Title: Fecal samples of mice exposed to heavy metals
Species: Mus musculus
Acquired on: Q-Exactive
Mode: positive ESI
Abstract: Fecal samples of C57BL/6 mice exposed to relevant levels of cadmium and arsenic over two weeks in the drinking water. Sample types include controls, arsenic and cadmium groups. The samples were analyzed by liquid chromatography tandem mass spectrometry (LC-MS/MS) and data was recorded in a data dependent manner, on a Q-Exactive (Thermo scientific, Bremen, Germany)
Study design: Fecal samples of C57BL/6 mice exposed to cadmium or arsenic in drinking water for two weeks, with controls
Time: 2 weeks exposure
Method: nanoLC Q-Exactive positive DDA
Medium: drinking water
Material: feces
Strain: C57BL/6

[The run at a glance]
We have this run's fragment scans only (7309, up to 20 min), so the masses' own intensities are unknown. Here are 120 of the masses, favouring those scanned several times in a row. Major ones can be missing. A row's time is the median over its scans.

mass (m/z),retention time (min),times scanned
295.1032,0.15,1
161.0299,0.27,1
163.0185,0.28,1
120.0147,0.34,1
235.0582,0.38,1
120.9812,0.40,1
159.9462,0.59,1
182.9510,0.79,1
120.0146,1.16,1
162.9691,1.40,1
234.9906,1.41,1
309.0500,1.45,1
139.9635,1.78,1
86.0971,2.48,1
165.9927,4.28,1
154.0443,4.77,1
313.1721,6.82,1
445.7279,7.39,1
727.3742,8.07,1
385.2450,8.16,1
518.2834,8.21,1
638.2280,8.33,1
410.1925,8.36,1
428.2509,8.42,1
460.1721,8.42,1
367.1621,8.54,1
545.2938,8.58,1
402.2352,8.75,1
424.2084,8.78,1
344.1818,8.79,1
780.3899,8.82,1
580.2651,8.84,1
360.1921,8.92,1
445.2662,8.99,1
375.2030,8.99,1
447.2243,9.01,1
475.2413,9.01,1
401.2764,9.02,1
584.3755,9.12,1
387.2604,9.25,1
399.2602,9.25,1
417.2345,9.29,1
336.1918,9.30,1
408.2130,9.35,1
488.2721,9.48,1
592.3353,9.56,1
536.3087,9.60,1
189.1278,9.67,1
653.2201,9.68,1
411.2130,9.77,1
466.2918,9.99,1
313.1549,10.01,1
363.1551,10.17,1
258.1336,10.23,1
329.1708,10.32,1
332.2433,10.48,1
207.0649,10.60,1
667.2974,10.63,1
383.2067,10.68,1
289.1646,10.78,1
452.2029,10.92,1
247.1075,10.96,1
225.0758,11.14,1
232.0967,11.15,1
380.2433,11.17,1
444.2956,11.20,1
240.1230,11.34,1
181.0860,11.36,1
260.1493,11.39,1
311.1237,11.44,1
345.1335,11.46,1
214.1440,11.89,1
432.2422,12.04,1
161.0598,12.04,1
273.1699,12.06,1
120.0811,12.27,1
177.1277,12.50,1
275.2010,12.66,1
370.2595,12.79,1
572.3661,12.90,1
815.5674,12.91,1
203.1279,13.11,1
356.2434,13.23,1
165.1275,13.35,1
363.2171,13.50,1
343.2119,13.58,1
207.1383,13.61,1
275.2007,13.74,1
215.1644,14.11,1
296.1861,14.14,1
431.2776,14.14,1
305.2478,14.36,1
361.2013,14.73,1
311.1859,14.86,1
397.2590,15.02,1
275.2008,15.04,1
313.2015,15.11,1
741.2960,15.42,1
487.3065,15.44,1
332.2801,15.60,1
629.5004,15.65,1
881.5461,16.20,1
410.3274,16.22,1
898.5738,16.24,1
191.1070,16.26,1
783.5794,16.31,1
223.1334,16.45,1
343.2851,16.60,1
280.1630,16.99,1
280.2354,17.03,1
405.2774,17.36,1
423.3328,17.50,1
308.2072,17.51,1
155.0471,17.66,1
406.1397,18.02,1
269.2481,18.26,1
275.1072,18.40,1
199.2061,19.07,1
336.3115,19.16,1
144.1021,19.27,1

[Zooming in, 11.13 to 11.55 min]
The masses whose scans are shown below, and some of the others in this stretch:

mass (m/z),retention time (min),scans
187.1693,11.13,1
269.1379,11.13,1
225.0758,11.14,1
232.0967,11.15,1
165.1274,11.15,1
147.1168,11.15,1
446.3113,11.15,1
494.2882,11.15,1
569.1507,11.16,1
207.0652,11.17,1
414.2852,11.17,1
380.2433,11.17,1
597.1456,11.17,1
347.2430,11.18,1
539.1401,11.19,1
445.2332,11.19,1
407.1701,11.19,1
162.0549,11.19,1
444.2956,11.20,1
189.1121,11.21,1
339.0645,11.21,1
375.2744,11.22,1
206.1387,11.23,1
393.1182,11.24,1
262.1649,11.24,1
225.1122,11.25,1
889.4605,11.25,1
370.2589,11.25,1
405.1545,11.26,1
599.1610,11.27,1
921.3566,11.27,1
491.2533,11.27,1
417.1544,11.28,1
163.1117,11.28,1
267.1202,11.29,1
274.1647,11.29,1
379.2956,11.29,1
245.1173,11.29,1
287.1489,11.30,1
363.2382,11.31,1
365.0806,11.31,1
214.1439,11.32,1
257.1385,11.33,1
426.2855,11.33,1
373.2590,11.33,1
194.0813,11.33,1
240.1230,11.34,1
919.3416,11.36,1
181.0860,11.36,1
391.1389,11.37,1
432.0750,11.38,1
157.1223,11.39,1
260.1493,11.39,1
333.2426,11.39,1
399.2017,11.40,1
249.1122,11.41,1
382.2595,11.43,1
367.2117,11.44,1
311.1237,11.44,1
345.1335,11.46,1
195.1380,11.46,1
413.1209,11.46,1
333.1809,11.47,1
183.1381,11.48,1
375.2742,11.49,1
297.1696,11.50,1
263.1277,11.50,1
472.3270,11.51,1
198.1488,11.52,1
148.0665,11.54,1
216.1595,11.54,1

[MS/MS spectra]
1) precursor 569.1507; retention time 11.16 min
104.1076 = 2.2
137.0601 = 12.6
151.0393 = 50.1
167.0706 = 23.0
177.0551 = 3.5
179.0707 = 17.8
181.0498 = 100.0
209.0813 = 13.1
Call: Tentative composition C25H29O15+.
Peak assignments:
- 209.0813 = C11H13O4+
- 181.0498 = C9H9O4+
- 179.0707 = C10H11O3+
- 167.0706 = C9H11O3+
- 151.0393 = C8H7O3+
- 137.0601 = C8H9O2+

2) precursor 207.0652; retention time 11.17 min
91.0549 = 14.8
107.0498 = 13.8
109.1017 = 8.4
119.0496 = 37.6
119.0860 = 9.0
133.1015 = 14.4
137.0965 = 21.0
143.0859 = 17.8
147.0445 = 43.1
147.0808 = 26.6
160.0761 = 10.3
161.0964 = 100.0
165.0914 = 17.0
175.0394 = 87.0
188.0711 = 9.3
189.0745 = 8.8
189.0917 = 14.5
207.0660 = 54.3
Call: Ion formula C11H11O4+; adduct and structure open.
Peak assignments:
- 207.0660 = precursor
- 175.0394 = C10H7O3+ (loss of CH4O)
- 147.0445 = C9H7O2+ (loss of C2H4O2)
- 119.0860 = C9H11+ (loss of C2O4)
- 119.0496 = C8H7O+ (loss of C3H4O3)
- 107.0498 = C7H7O+
- 91.0549 = C7H7+

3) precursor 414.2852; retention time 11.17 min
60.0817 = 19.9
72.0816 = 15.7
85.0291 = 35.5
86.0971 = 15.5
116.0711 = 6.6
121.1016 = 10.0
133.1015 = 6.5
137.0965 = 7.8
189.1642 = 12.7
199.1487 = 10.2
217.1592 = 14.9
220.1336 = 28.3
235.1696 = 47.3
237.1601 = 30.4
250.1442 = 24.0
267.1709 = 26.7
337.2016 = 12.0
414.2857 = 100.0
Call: Fragments are those of a acylcarnitine. Mass fits CAR 15:2;O2, C22H39NO6, as [M+H]+. Only the carbons, unsaturation and extra oxygens of the chain are known.
Peak assignments:
- 414.2857 = precursor
- 337.2016 = C19H29O5+
- 235.1696 = C15H23O2+
- 220.1336 = C13H18NO2+
- 217.1592 = C15H21O+
- 199.1487 = C15H19+
- 189.1642 = C14H21+
- 137.0965 = C9H13O+
- 133.1015 = C10H13+
- 121.1016 = C9H13+
- 116.0711 = C5H10NO2+
- 86.0971 = C5H12N+
- 85.0291 = C4H5O2+
- 72.0816 = C4H10N+
- 60.0817 = C3H10N+

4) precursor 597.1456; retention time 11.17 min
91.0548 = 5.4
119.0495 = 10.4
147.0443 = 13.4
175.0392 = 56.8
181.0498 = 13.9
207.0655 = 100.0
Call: Tentative composition C26H29O16+. Likely class: Organooxygen compounds.
Peak assignments:
- 207.0655 = C11H11O4+
- 181.0498 = C9H9O4+
- 175.0392 = C10H7O3+
- 147.0443 = C9H7O2+
- 119.0495 = C8H7O+
- 91.0548 = C7H7+

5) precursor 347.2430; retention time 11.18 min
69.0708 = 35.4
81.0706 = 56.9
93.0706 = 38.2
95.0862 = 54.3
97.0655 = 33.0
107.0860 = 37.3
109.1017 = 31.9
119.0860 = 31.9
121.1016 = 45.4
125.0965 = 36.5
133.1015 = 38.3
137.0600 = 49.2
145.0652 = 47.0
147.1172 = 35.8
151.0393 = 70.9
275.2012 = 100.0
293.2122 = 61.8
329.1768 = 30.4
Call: Likely formula C18H34O6 ([M+H]+, ion C18H35O6+). A better scan would help confirm this.
Peak assignments:
- 293.2122 = C18H29O3+ (loss of 3 H2O)
- 275.2012 = C18H27O2+
- 151.0393 = C8H7O3+
- 147.1172 = C11H15+
- 145.0652 = C10H9O+
- 137.0600 = C8H9O2+
- 133.1015 = C10H13+
- 125.0965 = C8H13O+
- 121.1016 = C9H13+
- 119.0860 = C9H11+
- 109.1017 = C8H13+
- 107.0860 = C8H11+
- 97.0655 = C6H9O+
- 95.0862 = C7H11+
- 93.0706 = C7H9+
- 81.0706 = C6H9+
- 69.0708 = C5H9+

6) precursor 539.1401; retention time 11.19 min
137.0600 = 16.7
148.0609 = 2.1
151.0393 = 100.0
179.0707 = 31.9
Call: Tentative composition C24H27O14+.
Possible structures for C24H26O14 [M+H]+ (probability):
- 0.09 Tarenninoside G, COc1cc(C(=O)OC2C(O)C(CO)OC(OC3OC=C(C(=O)O)C4CC=C(C(=O)O)C34)C2O)ccc1O
- 0.09 Tarenninoside C, COc1cc(C(=O)OCC2OC(OC3OC=C(C(=O)O)C4CC=C(C(=O)O)C34)C(O)C(O)C2O)ccc1O
- 0.82 something else
Peak assignments:
- 179.0707 = C10H11O3+
- 151.0393 = C8H7O3+
- 137.0600 = C8H9O2+

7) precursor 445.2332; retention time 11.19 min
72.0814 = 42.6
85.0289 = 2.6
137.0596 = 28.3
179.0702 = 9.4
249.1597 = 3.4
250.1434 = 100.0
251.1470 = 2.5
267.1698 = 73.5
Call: Tentatively JBIR-94, COc1cc(CCC(=O)NCCCCNC(=O)CCc2ccc(O)c(OC)c2)ccc1O (C24H32N2O6, [M+H]+). Likely class: Phenols.
Possible structures for C24H32N2O6 [M+H]+ (probability):
- 0.70 JBIR-94, COc1cc(CCC(=O)NCCCCNC(=O)CCc2ccc(O)c(OC)c2)ccc1O
- 0.30 something else
Peak assignments:
- 179.0702 = C10H11O3+
- 137.0596 = C8H9O2+
- 72.0814 = C4H10N+

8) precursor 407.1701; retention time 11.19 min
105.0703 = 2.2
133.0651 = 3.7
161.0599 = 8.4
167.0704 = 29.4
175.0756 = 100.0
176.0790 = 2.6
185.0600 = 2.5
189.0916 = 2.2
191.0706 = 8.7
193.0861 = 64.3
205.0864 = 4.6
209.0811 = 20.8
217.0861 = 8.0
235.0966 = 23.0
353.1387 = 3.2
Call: Likely formula C21H26O8 ([M+H]+, ion C21H27O8+).
Peak assignments:
- 235.0966 = C13H15O4+
- 217.0861 = C13H13O3+
- 209.0811 = C11H13O4+
- 205.0864 = C12H13O3+
- 193.0861 = C11H13O3+
- 191.0706 = C11H11O3+
- 175.0756 = C11H11O2+
- 167.0704 = C9H11O3+
- 161.0599 = C10H9O2+

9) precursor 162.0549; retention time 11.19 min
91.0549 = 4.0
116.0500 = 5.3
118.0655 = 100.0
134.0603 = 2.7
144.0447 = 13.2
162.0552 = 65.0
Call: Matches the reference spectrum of Indole-3-carboxylic acid. Formula C9H7NO2, ion [M+H]+, structure O=C(O)c1c[nH]c2ccccc12. (Organoheterocyclic compounds > Indoles and derivatives).
Peak assignments:
- 162.0552 = precursor
- 144.0447 = C9H6NO+ (loss of H2O)
- 134.0603 = C8H8NO+ (loss of CO)
- 118.0655 = C8H8N+ (loss of CO2)
- 116.0500 = C8H6N+ (loss of CH2O2)
- 91.0549 = C7H7+ (loss of C2HNO2)

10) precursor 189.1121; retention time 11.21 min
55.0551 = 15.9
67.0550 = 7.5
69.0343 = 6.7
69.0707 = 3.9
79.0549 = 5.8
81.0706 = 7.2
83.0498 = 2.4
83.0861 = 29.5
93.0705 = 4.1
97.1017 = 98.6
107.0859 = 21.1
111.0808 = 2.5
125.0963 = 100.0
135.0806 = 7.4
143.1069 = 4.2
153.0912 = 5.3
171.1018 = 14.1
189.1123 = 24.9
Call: C9H16O4, seen as [M+H]+. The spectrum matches Azelaic acid, O=C(O)CCCCCCCC(=O)O (MSI level 2). Class: Fatty Acyls.
Peak assignments:
- 189.1123 = precursor
- 171.1018 = C9H15O3+ (loss of H2O)
- 153.0912 = C9H13O2+ (loss of 2 H2O)
- 143.1069 = C8H15O2+ (loss of CH2O2)
- 135.0806 = C9H11O+ (loss of 3 H2O)
- 125.0963 = C8H13O+ (loss of CH2O2 + H2O)
- 111.0808 = C7H11O+ (loss of C2H6O3)
- 107.0859 = C8H11+
- 97.1017 = C7H13+ (loss of C2H4O4)
- 93.0705 = C7H9+
- 83.0861 = C6H11+
- 83.0498 = C5H7O+
- 81.0706 = C6H9+
- 79.0549 = C6H7+
- 69.0707 = C5H9+
- 69.0343 = C4H5O+
- 67.0550 = C5H7+
- 55.0551 = C4H7+

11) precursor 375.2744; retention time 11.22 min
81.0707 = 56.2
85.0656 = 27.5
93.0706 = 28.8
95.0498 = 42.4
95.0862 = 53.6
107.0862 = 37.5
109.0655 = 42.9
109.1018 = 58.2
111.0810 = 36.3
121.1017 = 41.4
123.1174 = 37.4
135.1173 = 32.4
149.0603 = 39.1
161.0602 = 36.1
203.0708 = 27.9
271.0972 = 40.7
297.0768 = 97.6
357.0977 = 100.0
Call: Fragments with one fitting formula: 135.1173 C10H15+, 123.1174 C9H15+, 121.1017 C9H13+, 111.0810 C7H11O+, 109.1018 C8H13+, 109.0655 C7H9O+, 107.0862 C8H11+, 95.0862 C7H11+, 95.0498 C6H7O+, 93.0706 C7H9+, 85.0656 C5H9O+, 81.0707 C6H9+.

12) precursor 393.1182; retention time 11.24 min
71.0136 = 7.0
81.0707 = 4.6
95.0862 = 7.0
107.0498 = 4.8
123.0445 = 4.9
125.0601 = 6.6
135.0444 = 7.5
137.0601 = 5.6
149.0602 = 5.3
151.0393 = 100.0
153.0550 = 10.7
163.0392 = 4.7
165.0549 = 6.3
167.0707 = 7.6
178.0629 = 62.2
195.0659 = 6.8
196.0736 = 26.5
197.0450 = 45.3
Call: Likely formula C19H20O9 ([M+H]+, ion C19H21O9+).
Possible structures for C19H20O9 [M+H]+ (probability):
- 0.18 COc1cc(C(=O)C(CO)Oc2c(OC)cc(C(=O)O)cc2OC)ccc1O (in silico)
- 0.82 something else
Peak assignments:
- 197.0450 = C9H9O5+
- 196.0736 = C10H12O4+•
- 195.0659 = C10H11O4+
- 178.0629 = C10H10O3+•
- 167.0707 = C9H11O3+
- 165.0549 = C9H9O3+
- 163.0392 = C9H7O3+
- 153.0550 = C8H9O3+
- 151.0393 = C8H7O3+
- 149.0602 = C9H9O2+
- 137.0601 = C8H9O2+
- 135.0444 = C8H7O2+
- 125.0601 = C7H9O2+
- 123.0445 = C7H7O2+
- 107.0498 = C7H7O+
- 95.0862 = C7H11+
- 81.0707 = C6H9+
- 71.0136 = C3H3O2+

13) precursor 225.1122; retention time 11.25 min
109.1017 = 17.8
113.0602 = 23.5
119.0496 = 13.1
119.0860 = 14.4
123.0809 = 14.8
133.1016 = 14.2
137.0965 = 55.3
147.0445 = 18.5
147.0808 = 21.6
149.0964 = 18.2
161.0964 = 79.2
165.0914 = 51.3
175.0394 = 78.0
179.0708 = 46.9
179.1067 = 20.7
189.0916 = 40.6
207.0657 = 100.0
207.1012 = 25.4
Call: Ion formula C12H17O4+; adduct and structure open.
Peak assignments:
- 189.0916 = C12H13O2+ (loss of 2 H2O)
- 179.1067 = C11H15O2+ (loss of CH2O2)
- 179.0708 = C10H11O3+ (loss of C2H6O)
- 165.0914 = C10H13O2+ (loss of C2H4O2)
- 161.0964 = C11H13O+ (loss of CH2O2 + H2O)
- 149.0964 = C10H13O+ (loss of C2H4O3)
- 147.0808 = C10H11O+ (loss of C2H6O3)
- 147.0445 = C9H7O2+
- 137.0965 = C9H13O+ (loss of C3H4O3)
- 133.1016 = C10H13+ (loss of C2H4O4)
- 123.0809 = C8H11O+
- 119.0860 = C9H11+
- 119.0496 = C8H7O+
- 113.0602 = C6H9O2+
- 109.1017 = C8H13+

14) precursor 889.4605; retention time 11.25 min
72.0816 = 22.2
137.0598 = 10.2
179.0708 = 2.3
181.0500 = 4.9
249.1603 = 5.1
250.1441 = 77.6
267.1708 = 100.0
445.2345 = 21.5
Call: Appears at about the same time as scan 7, and together they fit one molecule, C24H32N2O6, as [M+H]+ there and [2M+H]+ here. The ion is then C48H65N4O12+.
Peak assignments:
- 445.2345 = C24H33N2O6+
- 267.1708 = C14H23N2O3+
- 250.1441 = C14H20NO3+
- 249.1603 = C14H21N2O2+
- 181.0500 = C9H9O4+
- 137.0598 = C8H9O2+
- 72.0816 = C4H10N+

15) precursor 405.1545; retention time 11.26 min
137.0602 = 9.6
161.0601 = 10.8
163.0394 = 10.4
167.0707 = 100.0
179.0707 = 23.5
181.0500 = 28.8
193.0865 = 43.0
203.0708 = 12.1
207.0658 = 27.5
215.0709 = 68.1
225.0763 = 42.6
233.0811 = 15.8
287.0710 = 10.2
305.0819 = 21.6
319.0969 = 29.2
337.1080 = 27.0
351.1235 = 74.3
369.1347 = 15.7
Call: Likely formula C21H24O8 ([M+H]+, ion C21H25O8+).
Peak assignments:
- 369.1347 = C21H21O6+ (loss of 2 H2O)
- 351.1235 = C21H19O5+ (loss of 3 H2O)
- 337.1080 = C20H17O5+
- 319.0969 = C20H15O4+
- 305.0819 = C19H13O4+
- 287.0710 = C19H11O3+
- 233.0811 = C13H13O4+
- 225.0763 = C11H13O5+
- 215.0709 = C13H11O3+
- 207.0658 = C11H11O4+
- 203.0708 = C12H11O3+
- 193.0865 = C11H13O3+
- 181.0500 = C9H9O4+
- 179.0707 = C10H11O3+
- 167.0707 = C9H11O3+
- 163.0394 = C9H7O3+
- 161.0601 = C10H9O2+
- 137.0602 = C8H9O2+

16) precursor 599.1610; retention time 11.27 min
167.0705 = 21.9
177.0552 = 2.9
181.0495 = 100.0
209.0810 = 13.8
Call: Tentative composition C26H31O16+.
Peak assignments:
- 209.0810 = C11H13O4+
- 181.0495 = C9H9O4+
- 167.0705 = C9H11O3+

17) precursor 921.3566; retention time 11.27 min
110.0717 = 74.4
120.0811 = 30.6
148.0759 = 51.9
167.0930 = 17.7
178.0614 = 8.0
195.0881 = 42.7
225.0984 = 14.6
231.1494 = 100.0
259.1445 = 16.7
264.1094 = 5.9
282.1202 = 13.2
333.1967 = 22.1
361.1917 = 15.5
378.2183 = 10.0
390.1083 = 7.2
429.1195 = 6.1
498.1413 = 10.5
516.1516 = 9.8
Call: Likely formula C42H52N10O12S ([M+H]+, ion C42H53N10O12S+). Likely class: Carboxylic acids and derivatives.
Peak assignments:
- 259.1445 = C15H19N2O2+
- 231.1494 = C14H19N2O+
- 178.0614 = C8H8N3O2+
- 148.0759 = C9H10NO+
- 120.0811 = C8H10N+
- 110.0717 = C5H8N3+

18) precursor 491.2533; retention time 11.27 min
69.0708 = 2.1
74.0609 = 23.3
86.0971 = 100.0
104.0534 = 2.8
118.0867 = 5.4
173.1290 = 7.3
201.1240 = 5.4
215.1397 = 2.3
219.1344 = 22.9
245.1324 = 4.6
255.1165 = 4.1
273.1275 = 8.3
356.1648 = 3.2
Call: Fragments with one fitting formula: 118.0867 C5H12NO2+, 86.0971 C5H12N+, 74.0609 C3H8NO+.

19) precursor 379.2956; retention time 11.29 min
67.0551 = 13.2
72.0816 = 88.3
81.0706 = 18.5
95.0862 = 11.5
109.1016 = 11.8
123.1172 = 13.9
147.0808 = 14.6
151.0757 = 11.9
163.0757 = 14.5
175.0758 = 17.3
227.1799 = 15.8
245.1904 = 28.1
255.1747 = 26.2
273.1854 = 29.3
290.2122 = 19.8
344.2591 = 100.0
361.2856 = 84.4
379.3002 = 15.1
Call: Likely formula C22H38N2O3 ([M+H]+, ion C22H39N2O3+).
Peak assignments:
- 379.3002 = precursor
- 361.2856 = C22H37N2O2+ (loss of H2O)
- 344.2591 = C22H34NO2+ (loss of H2O + NH3)
- 290.2122 = C18H28NO2+ (loss of C4H11NO)
- 245.1904 = C17H25O+
- 175.0758 = C11H11O2+
- 163.0757 = C10H11O2+
- 151.0757 = C9H11O2+
- 147.0808 = C10H11O+
- 123.1172 = C9H15+
- 109.1016 = C8H13+
- 95.0862 = C7H11+
- 81.0706 = C6H9+
- 72.0816 = C4H10N+
- 67.0551 = C5H7+

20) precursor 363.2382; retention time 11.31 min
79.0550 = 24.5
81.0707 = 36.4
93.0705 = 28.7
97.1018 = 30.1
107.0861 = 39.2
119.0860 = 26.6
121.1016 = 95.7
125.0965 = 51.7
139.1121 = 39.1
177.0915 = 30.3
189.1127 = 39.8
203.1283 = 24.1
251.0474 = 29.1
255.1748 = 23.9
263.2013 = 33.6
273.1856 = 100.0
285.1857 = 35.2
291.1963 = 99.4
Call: Likely formula C18H34O7 ([M+H]+, ion C18H35O7+).
Peak assignments:
- 291.1963 = C18H27O3+
- 273.1856 = C18H25O2+
- 263.2013 = C17H27O2+
- 203.1283 = C10H19O4+
- 189.1127 = C9H17O4+
- 177.0915 = C11H13O2+
- 139.1121 = C9H15O+
- 125.0965 = C8H13O+
- 121.1016 = C9H13+
- 119.0860 = C9H11+
- 107.0861 = C8H11+
- 97.1018 = C7H13+
- 93.0705 = C7H9+
- 81.0707 = C6H9+
- 79.0550 = C6H7+

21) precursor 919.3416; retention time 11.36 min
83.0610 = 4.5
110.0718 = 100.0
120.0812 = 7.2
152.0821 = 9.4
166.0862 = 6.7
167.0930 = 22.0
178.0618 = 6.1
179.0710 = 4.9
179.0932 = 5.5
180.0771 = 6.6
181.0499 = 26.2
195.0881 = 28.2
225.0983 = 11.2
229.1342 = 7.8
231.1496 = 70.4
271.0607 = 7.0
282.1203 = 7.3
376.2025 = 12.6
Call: Fragments with one fitting formula: 152.0821 C7H10N3O+, 120.0812 C8H10N+, 110.0718 C5H8N3+.

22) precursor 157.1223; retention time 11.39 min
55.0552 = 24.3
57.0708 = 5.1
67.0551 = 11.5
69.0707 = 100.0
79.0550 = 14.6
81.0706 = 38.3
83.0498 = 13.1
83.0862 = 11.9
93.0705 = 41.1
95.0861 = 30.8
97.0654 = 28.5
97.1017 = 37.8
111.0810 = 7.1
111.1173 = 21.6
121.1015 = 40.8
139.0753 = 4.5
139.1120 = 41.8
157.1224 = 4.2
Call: [M+H]+ of C9H16O2; a weak lead is Delta-nonalactone, CCCCC1CCCC(=O)O1 or something close to it. Likely class: Lactones.
Possible structures for C9H16O2 [M+H]+ (probability):
- 0.14 Delta-nonalactone, CCCCC1CCCC(=O)O1
- 0.14 -Nonanolactone, CCCCCC1CCC(=O)O1
- 0.05 3-Methyl-4-octanolide, CCCCC1OC(=O)CC1C
- 0.03 4-Hydroxynonenal, CCCCCC(O)C=CC=O
- 0.64 something else
Peak assignments:
- 157.1224 = precursor
- 139.1120 = C9H15O+ (loss of H2O)
- 121.1015 = C9H13+ (loss of 2 H2O)
- 111.1173 = C8H15+ (loss of CH2O2)
- 111.0810 = C7H11O+ (loss of C2H6O)
- 97.1017 = C7H13+ (loss of C2H4O2)
- 97.0654 = C6H9O+ (loss of C3H8O)
- 95.0861 = C7H11+ (loss of C2H6O2)
- 93.0705 = C7H9+
- 83.0862 = C6H11+ (loss of C3H6O2)
- 83.0498 = C5H7O+ (loss of C4H10O)
- 81.0706 = C6H9+ (loss of C3H8O2)
- 79.0550 = C6H7+
- 69.0707 = C5H9+ (loss of C4H8O2)
- 67.0551 = C5H7+ (loss of C4H10O2)
- 57.0708 = C4H9+
- 55.0552 = C4H7+

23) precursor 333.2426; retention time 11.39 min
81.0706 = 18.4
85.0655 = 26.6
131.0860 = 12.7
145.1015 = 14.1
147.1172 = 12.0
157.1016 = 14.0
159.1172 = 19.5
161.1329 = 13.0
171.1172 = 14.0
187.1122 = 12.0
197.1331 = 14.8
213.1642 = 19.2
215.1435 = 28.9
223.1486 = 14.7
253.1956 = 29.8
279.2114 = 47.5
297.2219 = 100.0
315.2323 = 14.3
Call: Mass differences fit H2O to 315.2323, 2 H2O to 297.2219, 3 H2O to 279.2114. Fragments with one fitting formula: 171.1172 C13H15+, 161.1329 C12H17+, 159.1172 C12H15+, 157.1016 C12H13+, 147.1172 C11H15+, 145.1015 C11H13+, 131.0860 C10H11+, 85.0655 C5H9O+, 81.0706 C6H9+.

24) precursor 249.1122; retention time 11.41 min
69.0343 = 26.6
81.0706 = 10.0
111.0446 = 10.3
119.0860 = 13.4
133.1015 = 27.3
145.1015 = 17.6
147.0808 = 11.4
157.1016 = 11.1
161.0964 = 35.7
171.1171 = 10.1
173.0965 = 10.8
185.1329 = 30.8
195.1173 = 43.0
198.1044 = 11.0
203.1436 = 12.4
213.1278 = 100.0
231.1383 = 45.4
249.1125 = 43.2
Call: Tentative composition C14H17O4+. A better scan would help confirm this.

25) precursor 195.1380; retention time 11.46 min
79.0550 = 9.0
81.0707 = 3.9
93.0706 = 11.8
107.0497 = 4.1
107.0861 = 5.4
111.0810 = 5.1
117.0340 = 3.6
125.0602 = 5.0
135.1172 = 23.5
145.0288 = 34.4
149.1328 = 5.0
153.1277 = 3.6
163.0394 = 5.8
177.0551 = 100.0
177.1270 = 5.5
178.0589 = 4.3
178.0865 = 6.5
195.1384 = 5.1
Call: Ion formula C12H19O2+; adduct and structure open. Much of the strong signal is not assigned to this ion.

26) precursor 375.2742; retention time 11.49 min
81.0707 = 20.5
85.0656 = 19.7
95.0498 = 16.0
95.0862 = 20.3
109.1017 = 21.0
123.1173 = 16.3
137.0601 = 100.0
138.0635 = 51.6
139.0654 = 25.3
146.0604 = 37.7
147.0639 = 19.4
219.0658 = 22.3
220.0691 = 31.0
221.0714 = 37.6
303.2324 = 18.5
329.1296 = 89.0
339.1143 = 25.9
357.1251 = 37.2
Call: Tentative composition C20H39O6+. Much of the strong signal is not assigned to this ion.

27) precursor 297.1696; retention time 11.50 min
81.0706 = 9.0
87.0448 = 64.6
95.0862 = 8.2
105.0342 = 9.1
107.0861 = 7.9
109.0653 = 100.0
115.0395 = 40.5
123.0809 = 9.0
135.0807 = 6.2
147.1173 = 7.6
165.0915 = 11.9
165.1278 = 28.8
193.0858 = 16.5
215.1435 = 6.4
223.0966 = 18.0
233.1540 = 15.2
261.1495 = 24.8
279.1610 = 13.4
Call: Tentative composition C16H25O5+. A better scan would help confirm this.
Peak assignments:
- 279.1610 = C16H23O4+ (loss of H2O)
- 261.1495 = C16H21O3+ (loss of 2 H2O)
- 233.1540 = C15H21O2+ (loss of CH2O2 + H2O)
- 223.0966 = C12H15O4+ (loss of C4H10O)
- 215.1435 = C15H19O+
- 165.1278 = C11H17O+
- 165.0915 = C10H13O2+
- 147.1173 = C11H15+
- 135.0807 = C9H11O+
- 123.0809 = C8H11O+
- 115.0395 = C5H7O3+
- 109.0653 = C7H9O+
- 107.0861 = C8H11+
- 105.0342 = C7H5O+
- 95.0862 = C7H11+
- 87.0448 = C4H7O2+
- 81.0706 = C6H9+

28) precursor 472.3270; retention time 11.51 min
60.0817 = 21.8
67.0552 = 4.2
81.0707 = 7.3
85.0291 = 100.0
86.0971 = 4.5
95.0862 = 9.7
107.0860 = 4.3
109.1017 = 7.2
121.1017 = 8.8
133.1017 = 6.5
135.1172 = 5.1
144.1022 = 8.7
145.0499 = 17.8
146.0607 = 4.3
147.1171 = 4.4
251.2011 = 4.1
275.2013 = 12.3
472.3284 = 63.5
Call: Likely formula C25H45NO7 ([M+H]+, ion C25H46NO7+). Likely class: Fatty Acyls.
Peak assignments:
- 472.3284 = precursor
- 251.2011 = C16H27O2+
- 147.1171 = C11H15+
- 146.0607 = C9H8NO+
- 145.0499 = C6H9O4+
- 144.1022 = C7H14NO2+
- 135.1172 = C10H15+
- 133.1017 = C10H13+
- 121.1017 = C9H13+
- 109.1017 = C8H13+
- 107.0860 = C8H11+
- 95.0862 = C7H11+
- 86.0971 = C5H12N+
- 85.0291 = C4H5O2+
- 81.0707 = C6H9+
- 67.0552 = C5H7+
- 60.0817 = C3H10N+

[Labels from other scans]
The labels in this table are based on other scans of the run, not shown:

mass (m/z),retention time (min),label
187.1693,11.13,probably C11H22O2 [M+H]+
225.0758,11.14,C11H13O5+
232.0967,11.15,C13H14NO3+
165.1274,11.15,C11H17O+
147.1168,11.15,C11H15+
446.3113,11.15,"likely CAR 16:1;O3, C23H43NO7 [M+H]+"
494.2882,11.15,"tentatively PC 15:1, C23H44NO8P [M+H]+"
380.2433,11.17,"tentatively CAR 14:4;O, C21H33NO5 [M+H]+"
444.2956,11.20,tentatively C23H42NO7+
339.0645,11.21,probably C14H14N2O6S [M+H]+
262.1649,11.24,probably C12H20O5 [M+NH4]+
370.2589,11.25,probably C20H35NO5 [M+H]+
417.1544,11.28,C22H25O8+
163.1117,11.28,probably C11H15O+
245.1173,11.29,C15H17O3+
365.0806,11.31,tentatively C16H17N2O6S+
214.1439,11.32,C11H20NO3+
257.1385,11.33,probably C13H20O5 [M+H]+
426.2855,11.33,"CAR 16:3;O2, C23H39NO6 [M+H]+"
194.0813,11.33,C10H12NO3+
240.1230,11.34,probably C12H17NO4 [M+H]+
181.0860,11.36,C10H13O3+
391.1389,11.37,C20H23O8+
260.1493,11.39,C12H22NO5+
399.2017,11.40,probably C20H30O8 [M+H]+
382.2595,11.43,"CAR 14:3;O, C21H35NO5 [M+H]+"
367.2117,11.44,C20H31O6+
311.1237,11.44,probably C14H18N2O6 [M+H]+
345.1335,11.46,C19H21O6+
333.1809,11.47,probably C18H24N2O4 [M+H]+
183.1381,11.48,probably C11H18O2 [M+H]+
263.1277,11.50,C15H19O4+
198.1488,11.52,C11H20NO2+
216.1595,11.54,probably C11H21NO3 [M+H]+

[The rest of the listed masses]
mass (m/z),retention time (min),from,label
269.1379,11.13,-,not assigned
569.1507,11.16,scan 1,tentatively C25H29O15+
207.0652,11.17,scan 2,C11H11O4+
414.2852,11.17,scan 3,"CAR 15:2;O2, C22H39NO6 [M+H]+"
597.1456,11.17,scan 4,tentatively C26H29O16+
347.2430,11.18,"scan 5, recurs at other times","probably C18H34O6 [M+H]+ (perhaps background, or a peak's tail)"
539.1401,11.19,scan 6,tentatively C24H27O14+
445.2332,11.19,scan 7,"tentatively JBIR-94, C24H32N2O6 [M+H]+"
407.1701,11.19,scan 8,probably C21H26O8 [M+H]+
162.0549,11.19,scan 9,"putatively Indole-3-carboxylic acid, C9H7NO2 [M+H]+"
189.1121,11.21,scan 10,"putatively Azelaic acid, C9H16O4 [M+H]+"
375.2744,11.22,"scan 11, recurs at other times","not assigned (perhaps background, or a peak's tail)"
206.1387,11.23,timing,probably [M+NH4]+ of the molecule that gives 189.1121 (putatively Azelaic acid)
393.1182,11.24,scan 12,probably C19H20O9 [M+H]+
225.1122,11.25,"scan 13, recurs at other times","C12H17O4+ (perhaps background, or a peak's tail)"
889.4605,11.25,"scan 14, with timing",probably [2M+H]+ of the molecule that gives 445.2332 (tentatively JBIR-94)
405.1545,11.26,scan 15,probably C21H24O8 [M+H]+
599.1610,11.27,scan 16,tentatively C26H31O16+
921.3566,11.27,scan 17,probably C42H52N10O12S [M+H]+
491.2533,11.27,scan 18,not assigned
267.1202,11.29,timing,probably [M+Na]+ of the molecule that gives 262.1649 (C12H20O5)
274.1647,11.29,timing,probably [M+NH4]+ of the molecule that gives 257.1385 (C13H20O5)
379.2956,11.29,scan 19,probably C22H38N2O3 [M+H]+
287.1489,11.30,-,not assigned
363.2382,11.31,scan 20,probably C18H34O7 [M+H]+
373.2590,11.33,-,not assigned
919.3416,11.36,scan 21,not assigned
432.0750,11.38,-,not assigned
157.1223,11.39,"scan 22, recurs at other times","tentatively Delta-nonalactone or an isomer, C9H16O2 [M+H]+ (perhaps background, or a peak's tail)"
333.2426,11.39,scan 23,not assigned
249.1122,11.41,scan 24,tentatively C14H17O4+
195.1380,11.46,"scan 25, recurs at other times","probably C12H19O2+ (the spectrum may be mixed) (perhaps background, or a peak's tail)"
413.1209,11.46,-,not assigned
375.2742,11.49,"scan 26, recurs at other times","tentatively C20H39O6+ (the spectrum may be mixed) (perhaps background, or a peak's tail)"
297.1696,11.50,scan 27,tentatively C16H25O5+
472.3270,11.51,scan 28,probably C25H45NO7 [M+H]+
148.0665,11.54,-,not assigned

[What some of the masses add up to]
- At 11.19 min, 2 masses probably come from one molecule, tentatively JBIR-94 (C24H32N2O6): 445.2332 [M+H]+ and 889.4605 [2M+H]+.
- At 11.21 min, 2 masses probably come from one molecule, putatively Azelaic acid (C9H16O4): 189.1121 [M+H]+ and 206.1387 [M+NH4]+.
- At 11.24 min, 2 masses probably come from one molecule, C12H20O5: 262.1649 [M+NH4]+ and 267.1202 [M+Na]+.
- At 11.33 min, 2 masses probably come from one molecule, C13H20O5: 257.1385 [M+H]+ and 274.1647 [M+NH4]+.